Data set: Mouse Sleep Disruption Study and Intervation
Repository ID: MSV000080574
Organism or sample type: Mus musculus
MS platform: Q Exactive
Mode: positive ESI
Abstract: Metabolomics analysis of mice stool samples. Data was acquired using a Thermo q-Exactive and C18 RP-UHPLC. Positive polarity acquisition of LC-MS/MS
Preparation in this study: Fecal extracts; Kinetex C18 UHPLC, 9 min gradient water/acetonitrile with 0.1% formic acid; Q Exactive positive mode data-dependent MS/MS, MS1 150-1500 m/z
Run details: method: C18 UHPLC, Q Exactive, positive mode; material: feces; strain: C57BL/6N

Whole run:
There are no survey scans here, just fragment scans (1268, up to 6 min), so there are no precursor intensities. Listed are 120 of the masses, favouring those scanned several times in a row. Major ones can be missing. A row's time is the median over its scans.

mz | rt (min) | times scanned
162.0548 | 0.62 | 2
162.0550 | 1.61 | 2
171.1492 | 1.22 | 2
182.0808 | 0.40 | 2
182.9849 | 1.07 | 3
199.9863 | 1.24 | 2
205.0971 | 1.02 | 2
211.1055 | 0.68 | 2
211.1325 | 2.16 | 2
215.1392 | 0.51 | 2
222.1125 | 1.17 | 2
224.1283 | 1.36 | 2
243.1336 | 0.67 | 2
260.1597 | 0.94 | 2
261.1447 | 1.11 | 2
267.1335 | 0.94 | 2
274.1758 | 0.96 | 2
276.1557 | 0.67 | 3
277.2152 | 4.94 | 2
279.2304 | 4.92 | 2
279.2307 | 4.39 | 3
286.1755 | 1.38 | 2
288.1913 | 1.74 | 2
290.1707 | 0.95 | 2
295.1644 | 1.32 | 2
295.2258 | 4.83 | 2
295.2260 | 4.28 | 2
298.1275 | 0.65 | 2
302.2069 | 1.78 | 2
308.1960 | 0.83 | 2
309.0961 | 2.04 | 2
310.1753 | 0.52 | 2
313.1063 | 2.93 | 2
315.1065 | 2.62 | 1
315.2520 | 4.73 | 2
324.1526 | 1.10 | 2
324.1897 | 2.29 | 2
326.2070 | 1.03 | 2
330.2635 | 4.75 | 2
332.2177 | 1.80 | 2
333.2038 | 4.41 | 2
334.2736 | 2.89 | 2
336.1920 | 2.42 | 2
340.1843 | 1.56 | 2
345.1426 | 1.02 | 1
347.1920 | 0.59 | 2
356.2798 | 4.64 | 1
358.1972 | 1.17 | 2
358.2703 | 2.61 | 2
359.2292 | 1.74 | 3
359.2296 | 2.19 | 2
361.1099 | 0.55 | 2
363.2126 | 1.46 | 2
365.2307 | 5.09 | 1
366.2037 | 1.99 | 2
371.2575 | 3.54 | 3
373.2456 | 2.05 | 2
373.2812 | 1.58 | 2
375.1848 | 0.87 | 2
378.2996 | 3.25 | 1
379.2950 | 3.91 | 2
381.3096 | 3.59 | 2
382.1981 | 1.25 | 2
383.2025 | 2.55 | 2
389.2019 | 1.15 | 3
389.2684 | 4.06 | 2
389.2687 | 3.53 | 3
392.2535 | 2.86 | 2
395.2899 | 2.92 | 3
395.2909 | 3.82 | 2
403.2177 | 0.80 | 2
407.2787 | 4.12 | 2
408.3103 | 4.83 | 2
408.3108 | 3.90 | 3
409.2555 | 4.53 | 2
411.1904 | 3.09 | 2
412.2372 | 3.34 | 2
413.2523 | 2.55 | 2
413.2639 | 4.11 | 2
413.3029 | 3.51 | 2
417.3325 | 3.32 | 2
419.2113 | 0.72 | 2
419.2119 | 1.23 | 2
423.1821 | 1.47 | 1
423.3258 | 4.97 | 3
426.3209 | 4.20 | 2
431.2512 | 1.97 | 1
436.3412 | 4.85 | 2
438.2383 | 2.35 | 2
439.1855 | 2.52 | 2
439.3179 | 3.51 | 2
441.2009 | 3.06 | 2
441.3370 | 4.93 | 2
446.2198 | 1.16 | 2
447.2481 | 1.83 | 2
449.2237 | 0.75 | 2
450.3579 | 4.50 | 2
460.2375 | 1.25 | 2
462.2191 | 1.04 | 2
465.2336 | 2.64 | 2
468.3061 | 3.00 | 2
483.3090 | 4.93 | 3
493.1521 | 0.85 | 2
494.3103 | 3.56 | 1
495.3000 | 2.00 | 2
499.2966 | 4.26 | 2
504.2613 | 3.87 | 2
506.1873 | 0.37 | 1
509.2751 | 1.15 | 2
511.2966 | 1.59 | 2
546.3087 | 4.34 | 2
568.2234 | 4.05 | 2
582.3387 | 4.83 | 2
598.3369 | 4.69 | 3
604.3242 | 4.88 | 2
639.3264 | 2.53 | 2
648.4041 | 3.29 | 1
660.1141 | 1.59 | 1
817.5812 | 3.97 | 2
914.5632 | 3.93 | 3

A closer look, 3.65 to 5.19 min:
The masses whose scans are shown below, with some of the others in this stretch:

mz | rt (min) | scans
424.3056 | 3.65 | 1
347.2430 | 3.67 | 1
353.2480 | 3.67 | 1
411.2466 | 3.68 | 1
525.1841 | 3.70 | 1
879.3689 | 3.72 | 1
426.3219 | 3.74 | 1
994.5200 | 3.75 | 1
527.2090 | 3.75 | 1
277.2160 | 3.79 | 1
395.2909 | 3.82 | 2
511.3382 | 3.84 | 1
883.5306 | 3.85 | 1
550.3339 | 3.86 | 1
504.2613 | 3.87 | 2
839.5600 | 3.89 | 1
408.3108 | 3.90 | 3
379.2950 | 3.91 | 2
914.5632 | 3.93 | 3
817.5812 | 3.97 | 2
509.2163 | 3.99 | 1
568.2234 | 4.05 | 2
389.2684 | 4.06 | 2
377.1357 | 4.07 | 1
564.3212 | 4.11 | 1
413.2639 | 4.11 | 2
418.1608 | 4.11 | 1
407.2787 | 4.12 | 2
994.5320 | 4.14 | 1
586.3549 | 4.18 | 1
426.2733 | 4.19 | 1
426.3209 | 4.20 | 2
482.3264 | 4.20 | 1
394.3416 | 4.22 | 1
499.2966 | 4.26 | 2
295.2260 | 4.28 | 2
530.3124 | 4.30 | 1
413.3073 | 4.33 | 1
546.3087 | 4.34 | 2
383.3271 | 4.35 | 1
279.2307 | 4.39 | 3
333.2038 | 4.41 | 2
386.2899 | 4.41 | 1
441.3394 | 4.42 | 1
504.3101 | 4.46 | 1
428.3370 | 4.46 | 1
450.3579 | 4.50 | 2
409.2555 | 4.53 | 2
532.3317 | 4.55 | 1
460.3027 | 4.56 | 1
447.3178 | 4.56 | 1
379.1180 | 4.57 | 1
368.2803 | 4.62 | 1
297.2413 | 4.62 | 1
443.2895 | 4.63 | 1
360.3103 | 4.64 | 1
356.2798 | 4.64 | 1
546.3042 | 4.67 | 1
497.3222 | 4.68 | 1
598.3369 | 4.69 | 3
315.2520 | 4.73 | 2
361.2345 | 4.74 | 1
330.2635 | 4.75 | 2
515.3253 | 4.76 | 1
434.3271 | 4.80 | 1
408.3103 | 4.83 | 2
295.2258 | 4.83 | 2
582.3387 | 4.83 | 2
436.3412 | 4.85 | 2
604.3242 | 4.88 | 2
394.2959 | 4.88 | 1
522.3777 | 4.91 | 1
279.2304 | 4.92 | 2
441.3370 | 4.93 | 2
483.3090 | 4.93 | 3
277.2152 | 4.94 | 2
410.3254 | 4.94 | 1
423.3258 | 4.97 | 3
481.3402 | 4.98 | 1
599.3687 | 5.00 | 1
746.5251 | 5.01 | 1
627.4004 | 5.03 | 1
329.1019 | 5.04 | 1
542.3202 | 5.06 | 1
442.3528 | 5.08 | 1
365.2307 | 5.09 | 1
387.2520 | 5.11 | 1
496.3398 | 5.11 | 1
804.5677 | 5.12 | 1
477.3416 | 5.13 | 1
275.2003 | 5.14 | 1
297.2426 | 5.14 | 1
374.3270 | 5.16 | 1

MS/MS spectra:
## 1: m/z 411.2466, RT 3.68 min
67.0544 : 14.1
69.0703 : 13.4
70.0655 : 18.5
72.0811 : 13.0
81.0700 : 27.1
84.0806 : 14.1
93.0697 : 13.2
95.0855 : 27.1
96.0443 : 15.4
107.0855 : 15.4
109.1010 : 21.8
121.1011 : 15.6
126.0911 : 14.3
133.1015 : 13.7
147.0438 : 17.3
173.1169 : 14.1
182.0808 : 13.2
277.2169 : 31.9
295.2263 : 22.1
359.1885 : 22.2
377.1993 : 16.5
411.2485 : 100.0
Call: Fragments with one fitting formula: 133.1015 C10H13+, 121.1011 C9H13+, 109.1010 C8H13+, 107.0855 C8H11+, 95.0855 C7H11+, 93.0697 C7H9+, 84.0806 C5H10N+, 81.0700 C6H9+, 72.0811 C4H10N+, 70.0655 C4H8N+, 69.0703 C5H9+, 67.0544 C5H7+. No formula scored well. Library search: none.

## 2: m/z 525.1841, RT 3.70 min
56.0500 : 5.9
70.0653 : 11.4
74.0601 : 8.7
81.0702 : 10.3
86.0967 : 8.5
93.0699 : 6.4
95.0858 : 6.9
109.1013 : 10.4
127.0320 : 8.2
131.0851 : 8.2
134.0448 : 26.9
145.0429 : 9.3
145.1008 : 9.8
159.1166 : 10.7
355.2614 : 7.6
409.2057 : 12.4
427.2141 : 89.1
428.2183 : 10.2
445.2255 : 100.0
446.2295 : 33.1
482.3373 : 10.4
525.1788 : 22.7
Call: Fragments with one fitting formula: 159.1166 C12H15+, 145.1008 C11H13+, 131.0851 C10H11+, 109.1013 C8H13+, 95.0858 C7H11+, 93.0699 C7H9+, 86.0967 C5H12N+, 81.0702 C6H9+, 74.0601 C3H8NO+, 70.0653 C4H8N+, 56.0500 C3H6N+. No formula scored well. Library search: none.

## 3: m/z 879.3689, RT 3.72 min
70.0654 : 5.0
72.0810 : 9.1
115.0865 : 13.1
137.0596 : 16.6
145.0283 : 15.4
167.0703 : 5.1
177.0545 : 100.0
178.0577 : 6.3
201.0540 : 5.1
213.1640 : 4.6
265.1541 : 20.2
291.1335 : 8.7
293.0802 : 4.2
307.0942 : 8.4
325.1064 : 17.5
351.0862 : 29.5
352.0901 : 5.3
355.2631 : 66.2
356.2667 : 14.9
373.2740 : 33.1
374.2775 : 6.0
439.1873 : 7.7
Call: Fragments with one fitting formula: 115.0865 C5H11N2O+, 72.0810 C4H10N+. No formula scored well. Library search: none.

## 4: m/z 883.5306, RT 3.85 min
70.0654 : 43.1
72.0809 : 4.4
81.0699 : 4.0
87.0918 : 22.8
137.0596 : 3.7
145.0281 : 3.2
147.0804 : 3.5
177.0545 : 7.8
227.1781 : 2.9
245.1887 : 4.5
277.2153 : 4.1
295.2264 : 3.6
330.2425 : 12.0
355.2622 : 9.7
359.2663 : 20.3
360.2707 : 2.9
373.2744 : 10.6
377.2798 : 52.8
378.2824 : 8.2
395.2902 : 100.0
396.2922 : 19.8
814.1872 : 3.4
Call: Ion formula probably C50H71N6O8+. The call may need more than this one scan.
Peak assignments:
  m/z 377.2798 C22H37N2O3+
  m/z 373.2744 C24H37O3+
  m/z 330.2425 C21H32NO2+
  m/z 277.2153 C18H29O2+
  m/z 177.0545 C10H9O3+
  m/z 87.0918 C4H11N2+
  m/z 72.0809 C4H10N+
  m/z 70.0654 C4H8N+

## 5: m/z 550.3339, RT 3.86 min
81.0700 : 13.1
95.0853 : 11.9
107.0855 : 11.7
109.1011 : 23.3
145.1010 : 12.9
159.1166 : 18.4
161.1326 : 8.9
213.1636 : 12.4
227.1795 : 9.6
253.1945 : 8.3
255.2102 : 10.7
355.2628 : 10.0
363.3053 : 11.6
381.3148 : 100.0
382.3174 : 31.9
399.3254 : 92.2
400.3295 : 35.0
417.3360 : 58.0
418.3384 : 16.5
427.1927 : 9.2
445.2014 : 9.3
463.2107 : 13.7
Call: Fragments with one fitting formula: 161.1326 C12H17+, 159.1166 C12H15+, 145.1010 C11H13+, 109.1011 C8H13+, 107.0855 C8H11+, 95.0853 C7H11+, 81.0700 C6H9+. No formula scored well. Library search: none.

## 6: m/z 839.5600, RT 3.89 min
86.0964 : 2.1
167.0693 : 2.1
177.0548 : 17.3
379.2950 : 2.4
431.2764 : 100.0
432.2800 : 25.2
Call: Ion formula probably C48H80NaO10+. A better scan would help confirm this.
Peak assignments:
  m/z 431.2764 C24H40NaO5+
  m/z 177.0548 C10H9O3+

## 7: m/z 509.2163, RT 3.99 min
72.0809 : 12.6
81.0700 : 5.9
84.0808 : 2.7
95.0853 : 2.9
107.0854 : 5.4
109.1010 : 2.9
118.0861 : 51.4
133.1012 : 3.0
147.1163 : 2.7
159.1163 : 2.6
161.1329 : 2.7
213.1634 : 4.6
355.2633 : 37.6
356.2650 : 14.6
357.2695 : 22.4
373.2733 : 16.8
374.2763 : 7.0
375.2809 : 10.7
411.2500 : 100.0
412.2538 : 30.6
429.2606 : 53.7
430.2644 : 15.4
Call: C24H38NaO8S+; most likely C24H38O8S as [M+Na]+. No structure assigned.

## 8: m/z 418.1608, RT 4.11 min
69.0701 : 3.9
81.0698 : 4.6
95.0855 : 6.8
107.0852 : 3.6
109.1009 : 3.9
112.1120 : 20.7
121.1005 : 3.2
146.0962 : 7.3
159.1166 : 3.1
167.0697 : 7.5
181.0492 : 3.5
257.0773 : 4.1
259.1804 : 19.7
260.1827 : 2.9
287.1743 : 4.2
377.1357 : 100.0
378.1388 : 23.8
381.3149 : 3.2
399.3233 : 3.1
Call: Fragments with one fitting formula: 146.0962 C10H12N+, 112.1120 C7H14N+, 95.0855 C7H11+. Tentative formulas, best first: C20H24N3O7+, score 0.35. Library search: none.

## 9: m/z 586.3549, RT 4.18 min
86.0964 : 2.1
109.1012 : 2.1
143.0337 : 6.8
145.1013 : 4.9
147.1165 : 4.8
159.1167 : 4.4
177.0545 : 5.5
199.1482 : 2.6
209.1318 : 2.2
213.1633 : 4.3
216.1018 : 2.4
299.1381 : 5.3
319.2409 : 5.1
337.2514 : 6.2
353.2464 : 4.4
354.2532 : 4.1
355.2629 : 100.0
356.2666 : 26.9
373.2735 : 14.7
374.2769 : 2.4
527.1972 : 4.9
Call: C30H52NO10+; most likely C30H48O10 as [M+NH4]+. No structure assigned. Much of the strong signal is not assigned to this ion.

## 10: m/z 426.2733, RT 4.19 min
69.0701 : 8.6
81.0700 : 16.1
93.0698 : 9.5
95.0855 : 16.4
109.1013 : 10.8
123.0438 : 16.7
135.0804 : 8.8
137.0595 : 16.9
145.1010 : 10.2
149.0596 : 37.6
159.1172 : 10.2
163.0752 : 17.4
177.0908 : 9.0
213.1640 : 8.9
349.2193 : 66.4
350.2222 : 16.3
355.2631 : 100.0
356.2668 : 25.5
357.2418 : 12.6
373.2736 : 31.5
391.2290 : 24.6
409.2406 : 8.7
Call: Fragments with one fitting formula: 159.1172 C12H15+, 145.1010 C11H13+, 109.1013 C8H13+, 95.0855 C7H11+, 93.0698 C7H9+, 81.0700 C6H9+, 69.0701 C5H9+. No formula scored well. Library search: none.

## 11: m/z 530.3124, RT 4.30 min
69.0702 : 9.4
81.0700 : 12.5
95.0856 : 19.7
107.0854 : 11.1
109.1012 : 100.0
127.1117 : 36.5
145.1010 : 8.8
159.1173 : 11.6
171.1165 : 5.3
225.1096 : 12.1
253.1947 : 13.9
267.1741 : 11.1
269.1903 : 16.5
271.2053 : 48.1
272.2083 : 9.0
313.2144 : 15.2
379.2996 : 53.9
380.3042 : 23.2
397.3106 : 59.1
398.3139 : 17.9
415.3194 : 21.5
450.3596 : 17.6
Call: Fragments with one fitting formula: 171.1165 C13H15+, 159.1173 C12H15+, 145.1010 C11H13+, 127.1117 C8H15O+, 109.1012 C8H13+, 107.0854 C8H11+, 95.0856 C7H11+, 81.0700 C6H9+, 69.0702 C5H9+. No formula scored well. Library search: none.

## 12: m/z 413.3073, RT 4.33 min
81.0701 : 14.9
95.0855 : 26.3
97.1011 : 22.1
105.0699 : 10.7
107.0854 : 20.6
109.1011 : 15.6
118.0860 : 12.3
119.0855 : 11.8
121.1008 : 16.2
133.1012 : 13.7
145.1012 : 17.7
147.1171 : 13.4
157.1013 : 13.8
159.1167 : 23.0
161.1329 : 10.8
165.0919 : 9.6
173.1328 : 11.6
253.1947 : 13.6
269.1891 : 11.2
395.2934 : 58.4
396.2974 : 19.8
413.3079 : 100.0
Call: Fragments with one fitting formula: 173.1328 C13H17+, 161.1329 C12H17+, 159.1167 C12H15+, 157.1013 C12H13+, 147.1171 C11H15+, 145.1012 C11H13+, 133.1012 C10H13+, 121.1008 C9H13+, 119.0855 C9H11+, 118.0860 C5H12NO2+, 109.1011 C8H13+, 107.0854 C8H11+, 105.0699 C8H9+, 97.1011 C7H13+, 95.0855 C7H11+, 81.0701 C6H9+. No formula scored well. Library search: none.

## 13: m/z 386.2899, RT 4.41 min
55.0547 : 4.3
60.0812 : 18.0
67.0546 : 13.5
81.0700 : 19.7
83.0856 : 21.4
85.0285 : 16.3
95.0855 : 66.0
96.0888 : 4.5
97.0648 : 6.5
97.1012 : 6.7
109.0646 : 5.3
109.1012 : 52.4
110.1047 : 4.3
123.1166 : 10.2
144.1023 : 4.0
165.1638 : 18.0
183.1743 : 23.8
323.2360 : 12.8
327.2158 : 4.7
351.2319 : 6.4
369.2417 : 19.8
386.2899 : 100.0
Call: Ion formula probably C21H40NO5+.
Peak assignments:
  m/z 386.2899 precursor
  m/z 327.2158 C18H31O5+
  m/z 183.1743 C12H23O+
  m/z 165.1638 C12H21+
  m/z 144.1023 C7H14NO2+
  m/z 123.1166 C9H15+
  m/z 109.1012 C8H13+
  m/z 109.0646 C7H9O+
  m/z 97.1012 C7H13+
  m/z 97.0648 C6H9O+
  m/z 95.0855 C7H11+
  m/z 85.0285 C4H5O2+
  m/z 83.0856 C6H11+
  m/z 81.0700 C6H9+
  m/z 67.0546 C5H7+
  m/z 60.0812 C3H10N+
  m/z 55.0547 C4H7+

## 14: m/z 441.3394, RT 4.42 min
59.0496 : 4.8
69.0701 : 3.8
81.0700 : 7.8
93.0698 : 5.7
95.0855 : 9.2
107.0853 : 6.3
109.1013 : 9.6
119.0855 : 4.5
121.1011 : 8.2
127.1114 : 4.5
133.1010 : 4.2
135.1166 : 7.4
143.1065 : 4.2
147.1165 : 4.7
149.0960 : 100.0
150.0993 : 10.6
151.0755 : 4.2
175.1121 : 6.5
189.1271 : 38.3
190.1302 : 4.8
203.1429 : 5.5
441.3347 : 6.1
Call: Fragments with one fitting formula: 135.1166 C10H15+, 121.1011 C9H13+, 109.1013 C8H13+, 107.0853 C8H11+, 95.0855 C7H11+, 93.0698 C7H9+, 81.0700 C6H9+. Tentative formulas, best first: C26H49O3S+, score 0.28. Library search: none.

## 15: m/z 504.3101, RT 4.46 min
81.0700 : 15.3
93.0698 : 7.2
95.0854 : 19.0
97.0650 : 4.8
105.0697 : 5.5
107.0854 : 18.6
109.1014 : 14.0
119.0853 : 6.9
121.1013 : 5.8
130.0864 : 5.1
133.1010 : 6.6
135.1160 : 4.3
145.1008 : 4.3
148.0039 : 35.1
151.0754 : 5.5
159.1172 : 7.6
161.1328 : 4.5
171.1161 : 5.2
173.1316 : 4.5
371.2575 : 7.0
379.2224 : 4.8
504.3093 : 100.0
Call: [M+Na]+ of C27H47NO4S; a weak lead is CSCCNC(=O)CCC(C)C1CCC2C3C(O)CC4CC(O)CCC4(C)C3CC(O)C12C or something close to it. This ion alone may not settle the call.
Peak assignments:
  m/z 504.3093 precursor
  m/z 173.1316 C13H17+
  m/z 171.1161 C13H15+
  m/z 161.1328 C12H17+
  m/z 159.1172 C12H15+
  m/z 151.0754 C9H11O2+
  m/z 148.0039 C2H7NNaO3S+
  m/z 145.1008 C11H13+
  m/z 135.1160 C10H15+
  m/z 133.1010 C10H13+
  m/z 130.0864 C6H12NO2+
  m/z 121.1013 C9H13+
  m/z 119.0853 C9H11+
  m/z 109.1014 C8H13+
  m/z 107.0854 C8H11+
  m/z 105.0697 C8H9+
  m/z 97.0650 C6H9O+
  m/z 95.0854 C7H11+
  m/z 93.0698 C7H9+
  m/z 81.0700 C6H9+

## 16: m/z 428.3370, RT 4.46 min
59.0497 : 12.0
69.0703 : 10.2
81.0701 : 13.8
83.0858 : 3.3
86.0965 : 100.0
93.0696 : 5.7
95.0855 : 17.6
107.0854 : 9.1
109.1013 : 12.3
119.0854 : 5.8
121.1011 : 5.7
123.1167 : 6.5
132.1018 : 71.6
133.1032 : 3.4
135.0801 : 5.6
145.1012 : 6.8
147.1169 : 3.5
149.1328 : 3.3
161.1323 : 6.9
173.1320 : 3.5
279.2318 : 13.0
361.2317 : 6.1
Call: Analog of FA 18:2 amide of leucine; mass difference +34.0055, +H2O2. (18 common, 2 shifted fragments) Likely C24H45NO5, observed as [M+H]+. Likely change: two hydroxyls across a double bond. The scaffold is a hypothesis.
Peak assignments:
  m/z 279.2318 C18H31O2+
  m/z 161.1323 C12H17+
  m/z 149.1328 C11H17+
  m/z 147.1169 C11H15+
  m/z 132.1018 C6H14NO2+
  m/z 123.1167 C9H15+
  m/z 121.1011 C9H13+
  m/z 119.0854 C9H11+
  m/z 109.1013 C8H13+
  m/z 107.0854 C8H11+
  m/z 95.0855 C7H11+
  m/z 93.0696 C7H9+
  m/z 86.0965 C5H12N+
  m/z 83.0858 C6H11+
  m/z 81.0701 C6H9+

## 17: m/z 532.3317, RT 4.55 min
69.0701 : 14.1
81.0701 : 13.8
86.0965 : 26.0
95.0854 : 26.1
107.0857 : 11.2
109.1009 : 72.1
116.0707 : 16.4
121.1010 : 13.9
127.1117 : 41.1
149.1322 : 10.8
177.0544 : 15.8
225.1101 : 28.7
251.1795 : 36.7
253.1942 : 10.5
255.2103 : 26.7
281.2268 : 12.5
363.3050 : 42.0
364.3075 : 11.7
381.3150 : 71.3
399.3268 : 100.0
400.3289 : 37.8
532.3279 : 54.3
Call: Ion formula probably C27H50NO7S+.
Peak assignments:
  m/z 532.3279 precursor
  m/z 399.3268 C24H47O2S+
  m/z 281.2268 C21H29+
  m/z 255.2103 C19H27+
  m/z 253.1942 C19H25+
  m/z 251.1795 C19H23+
  m/z 177.0544 C10H9O3+
  m/z 149.1322 C11H17+
  m/z 127.1117 C8H15O+
  m/z 121.1010 C9H13+
  m/z 109.1009 C8H13+
  m/z 107.0857 C8H11+
  m/z 95.0854 C7H11+
  m/z 81.0701 C6H9+
  m/z 69.0701 C5H9+

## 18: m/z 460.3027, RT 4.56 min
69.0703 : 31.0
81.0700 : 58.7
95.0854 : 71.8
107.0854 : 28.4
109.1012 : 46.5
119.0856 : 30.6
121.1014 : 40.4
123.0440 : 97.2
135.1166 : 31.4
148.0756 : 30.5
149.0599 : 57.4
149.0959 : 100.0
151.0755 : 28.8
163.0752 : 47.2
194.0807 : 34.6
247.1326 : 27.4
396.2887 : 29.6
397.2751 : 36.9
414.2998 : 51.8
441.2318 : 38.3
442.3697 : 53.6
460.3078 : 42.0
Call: Ion formula probably C27H42NO5+.
Peak assignments:
  m/z 460.3078 precursor
  m/z 414.2998 C26H40NO3+
  m/z 397.2751 C26H37O3+
  m/z 396.2887 C26H38NO2+
  m/z 247.1326 C15H19O3+
  m/z 194.0807 C10H12NO3+
  m/z 163.0752 C10H11O2+
  m/z 151.0755 C9H11O2+
  m/z 149.0959 C10H13O+
  m/z 149.0599 C9H9O2+
  m/z 148.0756 C9H10NO+
  m/z 135.1166 C10H15+
  m/z 123.0440 C7H7O2+
  m/z 121.1014 C9H13+
  m/z 119.0856 C9H11+
  m/z 109.1012 C8H13+
  m/z 107.0854 C8H11+
  m/z 95.0854 C7H11+
  m/z 81.0700 C6H9+
  m/z 69.0703 C5H9+

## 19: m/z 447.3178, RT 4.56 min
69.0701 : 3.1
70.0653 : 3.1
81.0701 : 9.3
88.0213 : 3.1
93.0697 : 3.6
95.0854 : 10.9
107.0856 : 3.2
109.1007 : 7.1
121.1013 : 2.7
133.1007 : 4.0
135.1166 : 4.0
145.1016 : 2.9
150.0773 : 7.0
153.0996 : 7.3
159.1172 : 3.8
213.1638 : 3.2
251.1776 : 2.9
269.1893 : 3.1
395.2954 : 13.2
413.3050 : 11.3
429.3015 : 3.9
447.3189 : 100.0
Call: Fragments with one fitting formula: 159.1172 C12H15+, 145.1016 C11H13+, 135.1166 C10H15+, 133.1007 C10H13+, 121.1013 C9H13+, 109.1007 C8H13+, 107.0856 C8H11+, 95.0854 C7H11+, 93.0697 C7H9+, 81.0701 C6H9+, 70.0653 C4H8N+, 69.0701 C5H9+. No formula scored well. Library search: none.

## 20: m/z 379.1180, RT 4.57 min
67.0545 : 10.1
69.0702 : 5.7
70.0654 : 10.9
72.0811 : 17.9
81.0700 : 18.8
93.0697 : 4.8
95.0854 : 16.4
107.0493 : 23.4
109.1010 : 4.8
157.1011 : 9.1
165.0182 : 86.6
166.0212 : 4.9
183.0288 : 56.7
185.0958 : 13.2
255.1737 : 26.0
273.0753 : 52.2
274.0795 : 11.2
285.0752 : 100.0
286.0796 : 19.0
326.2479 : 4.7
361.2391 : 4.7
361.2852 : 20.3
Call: Fragments with one fitting formula: 157.1011 C12H13+, 107.0493 C7H7O+, 95.0854 C7H11+, 81.0700 C6H9+, 72.0811 C4H10N+, 70.0654 C4H8N+, 69.0702 C5H9+, 67.0545 C5H7+. No formula scored well. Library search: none.

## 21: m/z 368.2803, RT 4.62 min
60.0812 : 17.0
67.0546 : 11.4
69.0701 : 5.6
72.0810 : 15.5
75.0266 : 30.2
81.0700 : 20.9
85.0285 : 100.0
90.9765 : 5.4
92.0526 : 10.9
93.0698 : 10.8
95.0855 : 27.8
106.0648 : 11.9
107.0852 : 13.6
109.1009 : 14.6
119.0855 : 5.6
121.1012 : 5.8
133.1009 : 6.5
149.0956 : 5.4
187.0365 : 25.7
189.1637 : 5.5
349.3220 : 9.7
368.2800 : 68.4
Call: Ion formula probably C21H38NO4+.
Peak assignments:
  m/z 368.2800 precursor
  m/z 189.1637 C14H21+
  m/z 149.0956 C10H13O+
  m/z 133.1009 C10H13+
  m/z 121.1012 C9H13+
  m/z 119.0855 C9H11+
  m/z 109.1009 C8H13+
  m/z 107.0852 C8H11+
  m/z 106.0648 C7H8N+
  m/z 95.0855 C7H11+
  m/z 93.0698 C7H9+
  m/z 85.0285 C4H5O2+
  m/z 81.0700 C6H9+
  m/z 72.0810 C4H10N+
  m/z 69.0701 C5H9+
  m/z 67.0546 C5H7+
  m/z 60.0812 C3H10N+

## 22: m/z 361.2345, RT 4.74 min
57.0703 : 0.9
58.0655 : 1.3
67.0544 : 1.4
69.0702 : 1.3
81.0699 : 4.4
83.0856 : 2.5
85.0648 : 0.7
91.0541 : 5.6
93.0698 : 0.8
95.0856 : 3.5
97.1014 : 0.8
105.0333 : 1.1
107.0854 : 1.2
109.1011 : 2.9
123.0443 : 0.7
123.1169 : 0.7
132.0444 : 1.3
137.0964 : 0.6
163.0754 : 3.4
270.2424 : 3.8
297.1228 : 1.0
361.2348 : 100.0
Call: Ion formula probably C20H34NaO4+.
Peak assignments:
  m/z 361.2348 precursor
  m/z 163.0754 C10H11O2+
  m/z 137.0964 C9H13O+
  m/z 123.1169 C9H15+
  m/z 123.0443 C7H7O2+
  m/z 109.1011 C8H13+
  m/z 107.0854 C8H11+
  m/z 105.0333 C7H5O+
  m/z 97.1014 C7H13+
  m/z 95.0856 C7H11+
  m/z 93.0698 C7H9+
  m/z 91.0541 C7H7+
  m/z 85.0648 C5H9O+
  m/z 83.0856 C6H11+
  m/z 81.0699 C6H9+
  m/z 69.0702 C5H9+
  m/z 67.0544 C5H7+
  m/z 57.0703 C4H9+

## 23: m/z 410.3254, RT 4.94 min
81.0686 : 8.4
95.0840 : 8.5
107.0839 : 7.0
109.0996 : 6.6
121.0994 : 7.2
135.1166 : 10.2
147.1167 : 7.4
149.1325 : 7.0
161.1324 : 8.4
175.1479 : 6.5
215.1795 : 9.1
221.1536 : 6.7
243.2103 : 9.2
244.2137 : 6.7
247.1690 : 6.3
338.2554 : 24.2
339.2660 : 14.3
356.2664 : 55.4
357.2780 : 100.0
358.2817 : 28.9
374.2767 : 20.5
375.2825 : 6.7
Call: The ion is C24H44NO4+. A better scan would help confirm this. Much of the strong signal is not assigned to this ion.

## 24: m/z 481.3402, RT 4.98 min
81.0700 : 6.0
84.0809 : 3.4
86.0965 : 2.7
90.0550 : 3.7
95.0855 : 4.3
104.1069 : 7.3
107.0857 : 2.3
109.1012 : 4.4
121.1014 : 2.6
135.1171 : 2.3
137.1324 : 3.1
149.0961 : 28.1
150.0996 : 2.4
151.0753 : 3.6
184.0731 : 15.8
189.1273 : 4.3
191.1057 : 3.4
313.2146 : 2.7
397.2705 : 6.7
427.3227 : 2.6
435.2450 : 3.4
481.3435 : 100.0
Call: Fragments with one fitting formula: 137.1324 C10H17+, 135.1171 C10H15+, 121.1014 C9H13+, 109.1012 C8H13+, 107.0857 C8H11+, 104.1069 C5H14NO+, 95.0855 C7H11+, 90.0550 C3H8NO2+, 86.0965 C5H12N+, 84.0809 C5H10N+, 81.0700 C6H9+. No formula scored well. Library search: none.

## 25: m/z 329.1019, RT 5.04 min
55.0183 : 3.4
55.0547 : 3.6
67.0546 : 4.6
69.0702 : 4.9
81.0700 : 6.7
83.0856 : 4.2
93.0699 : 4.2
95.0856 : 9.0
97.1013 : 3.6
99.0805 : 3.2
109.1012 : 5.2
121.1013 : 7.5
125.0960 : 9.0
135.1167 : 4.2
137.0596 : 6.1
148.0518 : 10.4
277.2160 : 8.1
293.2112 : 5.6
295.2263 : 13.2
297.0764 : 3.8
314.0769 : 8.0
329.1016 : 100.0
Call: C18H17O6+; most likely C18H16O6 as [M+H]+. No structure assigned.
Peak assignments:
  m/z 329.1016 precursor
  m/z 314.0769 C17H14O6+•
  m/z 297.0764 C17H13O5+
  m/z 148.0518 C9H8O2+•
  m/z 137.0596 C8H9O2+
  m/z 99.0805 C6H11O+
  m/z 95.0856 C7H11+
  m/z 93.0699 C7H9+
  m/z 83.0856 C6H11+
  m/z 81.0700 C6H9+
  m/z 69.0702 C5H9+
  m/z 67.0546 C5H7+
  m/z 55.0547 C4H7+
  m/z 55.0183 C3H3O+

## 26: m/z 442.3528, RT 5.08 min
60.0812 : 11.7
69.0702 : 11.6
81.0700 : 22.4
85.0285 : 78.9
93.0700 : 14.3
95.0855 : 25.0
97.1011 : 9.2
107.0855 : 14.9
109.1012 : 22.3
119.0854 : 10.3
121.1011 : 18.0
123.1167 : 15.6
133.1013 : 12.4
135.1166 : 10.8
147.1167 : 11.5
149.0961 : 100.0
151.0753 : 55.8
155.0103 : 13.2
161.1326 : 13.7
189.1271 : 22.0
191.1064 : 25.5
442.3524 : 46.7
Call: [M+H]+ of CAR 18:1;O, C25H47NO5 (rule-based lipid annotation). Only the carbons, unsaturation and extra oxygens of the chain are known.
Peak assignments:
  m/z 442.3524 precursor
  m/z 191.1064 C12H15O2+
  m/z 189.1271 C13H17O+
  m/z 161.1326 C12H17+
  m/z 151.0753 C9H11O2+
  m/z 149.0961 C10H13O+
  m/z 147.1167 C11H15+
  m/z 135.1166 C10H15+
  m/z 133.1013 C10H13+
  m/z 123.1167 C9H15+
  m/z 121.1011 C9H13+
  m/z 119.0854 C9H11+
  m/z 109.1012 C8H13+
  m/z 107.0855 C8H11+
  m/z 97.1011 C7H13+
  m/z 95.0855 C7H11+
  m/z 93.0700 C7H9+
  m/z 85.0285 C4H5O2+
  m/z 81.0700 C6H9+
  m/z 69.0702 C5H9+
  m/z 60.0812 C3H10N+

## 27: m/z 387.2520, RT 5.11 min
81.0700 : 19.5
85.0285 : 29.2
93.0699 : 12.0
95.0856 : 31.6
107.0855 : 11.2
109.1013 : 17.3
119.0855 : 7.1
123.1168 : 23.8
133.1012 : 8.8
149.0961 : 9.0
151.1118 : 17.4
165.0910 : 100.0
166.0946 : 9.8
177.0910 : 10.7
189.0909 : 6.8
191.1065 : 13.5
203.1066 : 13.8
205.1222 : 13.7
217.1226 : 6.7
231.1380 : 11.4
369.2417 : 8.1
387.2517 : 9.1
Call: The ion is C24H35O4+. Likely class: Prenol lipids.
Peak assignments:
  m/z 387.2517 precursor
  m/z 369.2417 C24H33O3+
  m/z 231.1380 C15H19O2+
  m/z 217.1226 C14H17O2+
  m/z 205.1222 C13H17O2+
  m/z 203.1066 C13H15O2+
  m/z 191.1065 C12H15O2+
  m/z 189.0909 C12H13O2+
  m/z 177.0910 C11H13O2+
  m/z 165.0910 C10H13O2+
  m/z 151.1118 C10H15O+
  m/z 149.0961 C10H13O+
  m/z 133.1012 C10H13+
  m/z 123.1168 C9H15+
  m/z 119.0855 C9H11+
  m/z 109.1013 C8H13+
  m/z 107.0855 C8H11+
  m/z 95.0856 C7H11+
  m/z 93.0699 C7H9+
  m/z 85.0285 C4H5O2+
  m/z 81.0700 C6H9+

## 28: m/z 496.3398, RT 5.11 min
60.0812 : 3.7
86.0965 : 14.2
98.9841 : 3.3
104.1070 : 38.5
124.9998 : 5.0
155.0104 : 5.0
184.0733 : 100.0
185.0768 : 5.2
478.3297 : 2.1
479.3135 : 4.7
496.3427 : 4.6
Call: LPC 16:0, C24H50NO7P, [M+H]+; lysophosphatidylcholine by its class-specific fragments.
Peak assignments:
  m/z 496.3427 precursor
  m/z 479.3135 C24H48O7P+
  m/z 184.0733 C5H15NO4P+
  m/z 155.0104 C3H8O5P+
  m/z 124.9998 C2H6O4P+
  m/z 104.1070 C5H14NO+
  m/z 86.0965 C5H12N+

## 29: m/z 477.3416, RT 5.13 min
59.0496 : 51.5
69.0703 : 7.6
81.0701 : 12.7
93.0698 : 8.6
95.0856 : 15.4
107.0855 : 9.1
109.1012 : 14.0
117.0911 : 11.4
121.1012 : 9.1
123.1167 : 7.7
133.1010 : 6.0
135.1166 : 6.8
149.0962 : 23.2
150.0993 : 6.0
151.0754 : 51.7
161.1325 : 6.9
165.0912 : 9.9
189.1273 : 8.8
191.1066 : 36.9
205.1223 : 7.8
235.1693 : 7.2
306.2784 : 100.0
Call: Fragments with one fitting formula: 161.1325 C12H17+, 149.0962 C10H13O+, 135.1166 C10H15+, 133.1010 C10H13+, 123.1167 C9H15+, 121.1012 C9H13+, 117.0911 C6H13O2+, 109.1012 C8H13+, 107.0855 C8H11+, 95.0856 C7H11+, 93.0698 C7H9+, 81.0701 C6H9+, 69.0703 C5H9+, 59.0496 C3H7O+. No formula scored well. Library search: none.

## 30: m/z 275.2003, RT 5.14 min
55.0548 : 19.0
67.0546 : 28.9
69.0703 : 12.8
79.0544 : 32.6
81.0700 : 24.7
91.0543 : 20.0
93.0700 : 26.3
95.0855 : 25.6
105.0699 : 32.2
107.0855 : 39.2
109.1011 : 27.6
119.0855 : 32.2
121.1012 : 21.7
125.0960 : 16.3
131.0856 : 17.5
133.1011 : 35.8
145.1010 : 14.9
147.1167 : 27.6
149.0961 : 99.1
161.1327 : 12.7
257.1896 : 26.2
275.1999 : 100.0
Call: The ion is C18H27O2+. May be an in-source fragment.
Peak assignments:
  m/z 275.1999 precursor
  m/z 257.1896 C18H25O+
  m/z 161.1327 C12H17+
  m/z 149.0961 C10H13O+
  m/z 147.1167 C11H15+
  m/z 145.1010 C11H13+
  m/z 133.1011 C10H13+
  m/z 131.0856 C10H11+
  m/z 125.0960 C8H13O+
  m/z 121.1012 C9H13+
  m/z 119.0855 C9H11+
  m/z 109.1011 C8H13+
  m/z 107.0855 C8H11+
  m/z 105.0699 C8H9+
  m/z 95.0855 C7H11+
  m/z 93.0700 C7H9+
  m/z 91.0543 C7H7+
  m/z 81.0700 C6H9+
  m/z 79.0544 C6H7+
  m/z 69.0703 C5H9+
  m/z 67.0546 C5H7+
  m/z 55.0548 C4H7+

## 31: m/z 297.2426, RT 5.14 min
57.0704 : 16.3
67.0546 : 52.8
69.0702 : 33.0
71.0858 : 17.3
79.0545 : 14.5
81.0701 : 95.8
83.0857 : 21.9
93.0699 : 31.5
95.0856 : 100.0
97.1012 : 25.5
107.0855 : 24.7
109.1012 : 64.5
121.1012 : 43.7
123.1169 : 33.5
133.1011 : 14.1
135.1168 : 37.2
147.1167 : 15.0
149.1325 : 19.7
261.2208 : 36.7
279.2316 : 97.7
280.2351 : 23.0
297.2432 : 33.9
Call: The ion is C18H33O3+.
Peak assignments:
  m/z 297.2432 precursor
  m/z 279.2316 C18H31O2+
  m/z 261.2208 C18H29O+
  m/z 149.1325 C11H17+
  m/z 147.1167 C11H15+
  m/z 135.1168 C10H15+
  m/z 133.1011 C10H13+
  m/z 123.1169 C9H15+
  m/z 121.1012 C9H13+
  m/z 109.1012 C8H13+
  m/z 107.0855 C8H11+
  m/z 97.1012 C7H13+
  m/z 95.0856 C7H11+
  m/z 93.0699 C7H9+
  m/z 83.0857 C6H11+
  m/z 81.0701 C6H9+
  m/z 79.0545 C6H7+
  m/z 71.0858 C5H11+
  m/z 69.0702 C5H9+
  m/z 67.0546 C5H7+
  m/z 57.0704 C4H9+

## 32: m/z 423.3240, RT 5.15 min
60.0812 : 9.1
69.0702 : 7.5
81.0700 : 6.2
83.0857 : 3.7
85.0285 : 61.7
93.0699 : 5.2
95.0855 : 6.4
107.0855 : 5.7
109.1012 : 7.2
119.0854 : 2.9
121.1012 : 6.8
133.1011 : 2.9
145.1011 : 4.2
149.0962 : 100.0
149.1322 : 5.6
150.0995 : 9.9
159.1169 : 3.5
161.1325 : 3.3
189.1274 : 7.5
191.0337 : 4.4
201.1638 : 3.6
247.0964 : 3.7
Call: The ion is C29H43O2+.
Peak assignments:
  m/z 189.1274 C13H17O+
  m/z 149.1322 C11H17+
  m/z 149.0962 C10H13O+
  m/z 145.1011 C11H13+
  m/z 121.1012 C9H13+
  m/z 109.1012 C8H13+
  m/z 107.0855 C8H11+
  m/z 95.0855 C7H11+
  m/z 93.0699 C7H9+
  m/z 85.0285 C4H5O2+
  m/z 81.0700 C6H9+
  m/z 69.0702 C5H9+

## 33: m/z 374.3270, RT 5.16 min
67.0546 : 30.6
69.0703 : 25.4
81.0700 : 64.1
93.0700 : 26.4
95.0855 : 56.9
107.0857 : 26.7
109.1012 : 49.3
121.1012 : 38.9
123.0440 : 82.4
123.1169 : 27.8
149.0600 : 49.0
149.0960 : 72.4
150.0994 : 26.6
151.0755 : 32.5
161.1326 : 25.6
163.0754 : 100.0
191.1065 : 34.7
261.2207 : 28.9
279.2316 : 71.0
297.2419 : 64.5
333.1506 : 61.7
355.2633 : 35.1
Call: C21H44NO4+; most likely C21H40O4 as [M+NH4]+. No structure assigned.
Peak assignments:
  m/z 297.2419 C18H33O3+
  m/z 279.2316 C18H31O2+
  m/z 261.2207 C18H29O+
  m/z 161.1326 C12H17+
  m/z 151.0755 C9H11O2+
  m/z 149.0960 C10H13O+
  m/z 123.1169 C9H15+
  m/z 123.0440 C7H7O2+
  m/z 121.1012 C9H13+
  m/z 109.1012 C8H13+
  m/z 107.0857 C8H11+
  m/z 95.0855 C7H11+
  m/z 93.0700 C7H9+
  m/z 81.0700 C6H9+
  m/z 69.0703 C5H9+
  m/z 67.0546 C5H7+

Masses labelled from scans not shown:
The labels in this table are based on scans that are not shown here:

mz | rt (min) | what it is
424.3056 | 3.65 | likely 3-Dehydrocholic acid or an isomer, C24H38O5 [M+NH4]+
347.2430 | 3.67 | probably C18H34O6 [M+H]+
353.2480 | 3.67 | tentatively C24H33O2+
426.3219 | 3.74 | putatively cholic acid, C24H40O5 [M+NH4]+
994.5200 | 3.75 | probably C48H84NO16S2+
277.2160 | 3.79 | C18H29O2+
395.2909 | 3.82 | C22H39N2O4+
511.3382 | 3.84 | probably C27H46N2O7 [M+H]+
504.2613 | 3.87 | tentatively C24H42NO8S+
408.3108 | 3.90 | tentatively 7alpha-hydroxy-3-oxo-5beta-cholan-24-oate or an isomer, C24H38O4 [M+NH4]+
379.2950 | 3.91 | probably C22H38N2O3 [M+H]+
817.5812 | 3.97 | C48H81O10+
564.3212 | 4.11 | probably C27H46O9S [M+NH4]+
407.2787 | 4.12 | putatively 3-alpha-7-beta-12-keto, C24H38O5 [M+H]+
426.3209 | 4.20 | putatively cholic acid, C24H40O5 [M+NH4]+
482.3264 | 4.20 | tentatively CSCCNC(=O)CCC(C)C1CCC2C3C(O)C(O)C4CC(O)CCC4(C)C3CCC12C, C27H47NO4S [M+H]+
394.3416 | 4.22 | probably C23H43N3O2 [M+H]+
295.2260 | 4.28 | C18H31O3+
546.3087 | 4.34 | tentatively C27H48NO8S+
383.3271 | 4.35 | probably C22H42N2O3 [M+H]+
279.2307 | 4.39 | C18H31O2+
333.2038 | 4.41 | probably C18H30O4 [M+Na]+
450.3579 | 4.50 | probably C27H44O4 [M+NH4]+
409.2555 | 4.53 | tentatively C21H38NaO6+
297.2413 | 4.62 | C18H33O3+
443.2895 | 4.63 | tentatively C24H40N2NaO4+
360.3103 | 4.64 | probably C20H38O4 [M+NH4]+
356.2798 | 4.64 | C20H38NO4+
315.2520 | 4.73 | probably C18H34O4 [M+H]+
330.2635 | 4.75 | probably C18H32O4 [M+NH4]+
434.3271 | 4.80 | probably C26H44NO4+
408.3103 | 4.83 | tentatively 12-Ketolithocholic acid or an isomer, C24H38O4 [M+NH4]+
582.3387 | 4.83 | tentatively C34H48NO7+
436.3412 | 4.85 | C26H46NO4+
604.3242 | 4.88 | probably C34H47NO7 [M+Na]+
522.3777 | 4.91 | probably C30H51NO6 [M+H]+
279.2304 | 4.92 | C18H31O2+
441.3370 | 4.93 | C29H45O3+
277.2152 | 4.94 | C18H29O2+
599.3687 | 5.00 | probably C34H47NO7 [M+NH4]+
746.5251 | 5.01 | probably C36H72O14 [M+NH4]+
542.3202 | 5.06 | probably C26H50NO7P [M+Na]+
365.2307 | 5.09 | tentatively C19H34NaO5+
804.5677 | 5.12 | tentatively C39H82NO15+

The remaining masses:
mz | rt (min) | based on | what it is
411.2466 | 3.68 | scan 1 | unassigned
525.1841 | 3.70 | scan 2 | unassigned
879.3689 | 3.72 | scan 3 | unassigned
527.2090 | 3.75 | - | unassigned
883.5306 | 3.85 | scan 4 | tentatively C50H71N6O8+
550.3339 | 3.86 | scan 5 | unassigned
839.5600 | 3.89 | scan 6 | tentatively C48H80NaO10+
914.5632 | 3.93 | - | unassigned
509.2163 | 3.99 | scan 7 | probably C24H38O8S [M+Na]+
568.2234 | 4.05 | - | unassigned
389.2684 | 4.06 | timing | probably [M+H-H2O]+ of the molecule that gives 407.2787 (putatively 3-alpha-7-beta-12-keto)
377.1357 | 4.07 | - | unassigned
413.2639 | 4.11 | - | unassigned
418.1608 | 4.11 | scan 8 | unassigned
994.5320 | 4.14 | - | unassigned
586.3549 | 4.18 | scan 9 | probably C30H48O10 [M+NH4]+ (the spectrum may be mixed)
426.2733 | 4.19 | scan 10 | unassigned
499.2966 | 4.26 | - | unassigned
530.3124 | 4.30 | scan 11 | unassigned
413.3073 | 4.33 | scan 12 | unassigned
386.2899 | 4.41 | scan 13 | tentatively C21H40NO5+
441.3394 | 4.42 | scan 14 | unassigned
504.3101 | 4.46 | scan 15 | tentatively CSCCNC(=O)CCC(C)C1CCC2C3C(O)CC4CC(O)CCC4(C)C3CC(O)C12C or an isomer, C27H47NO4S [M+Na]+
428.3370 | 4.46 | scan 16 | probably C24H45NO5 [M+H]+
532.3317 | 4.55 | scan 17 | tentatively C27H50NO7S+
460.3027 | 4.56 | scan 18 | tentatively C27H42NO5+
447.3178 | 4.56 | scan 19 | unassigned
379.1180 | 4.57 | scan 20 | unassigned
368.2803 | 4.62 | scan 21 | tentatively C21H38NO4+
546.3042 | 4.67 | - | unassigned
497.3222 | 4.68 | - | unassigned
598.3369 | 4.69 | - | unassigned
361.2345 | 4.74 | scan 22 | tentatively C20H34NaO4+
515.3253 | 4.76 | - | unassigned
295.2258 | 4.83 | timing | probably [M+H-H2O]+ of the molecule that gives 330.2635 (C18H32O4)
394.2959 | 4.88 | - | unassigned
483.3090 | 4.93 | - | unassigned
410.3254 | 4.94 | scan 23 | probably C24H44NO4+ (the spectrum may be mixed)
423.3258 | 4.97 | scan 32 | C29H43O2+
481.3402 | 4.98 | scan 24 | unassigned
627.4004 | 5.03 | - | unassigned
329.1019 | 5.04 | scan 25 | probably C18H16O6 [M+H]+
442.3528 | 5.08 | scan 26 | CAR 18:1;O, C25H47NO5 [M+H]+
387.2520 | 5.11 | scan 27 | C24H35O4+
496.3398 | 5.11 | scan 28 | LPC 16:0, C24H50NO7P [M+H]+
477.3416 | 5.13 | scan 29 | unassigned
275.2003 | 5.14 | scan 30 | C18H27O2+
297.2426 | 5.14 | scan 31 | C18H33O3+
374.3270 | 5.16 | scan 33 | probably C21H40O4 [M+NH4]+

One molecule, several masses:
- At 4.12 min, 2 masses probably come from one molecule, putatively 3-alpha-7-beta-12-keto (C24H38O5): 407.2787 [M+H]+ and 389.2684 [M+H-H2O]+.
- At 4.75 min, 2 masses probably come from one molecule, C18H32O4: 330.2635 [M+NH4]+ and 295.2258 [M+H-H2O]+.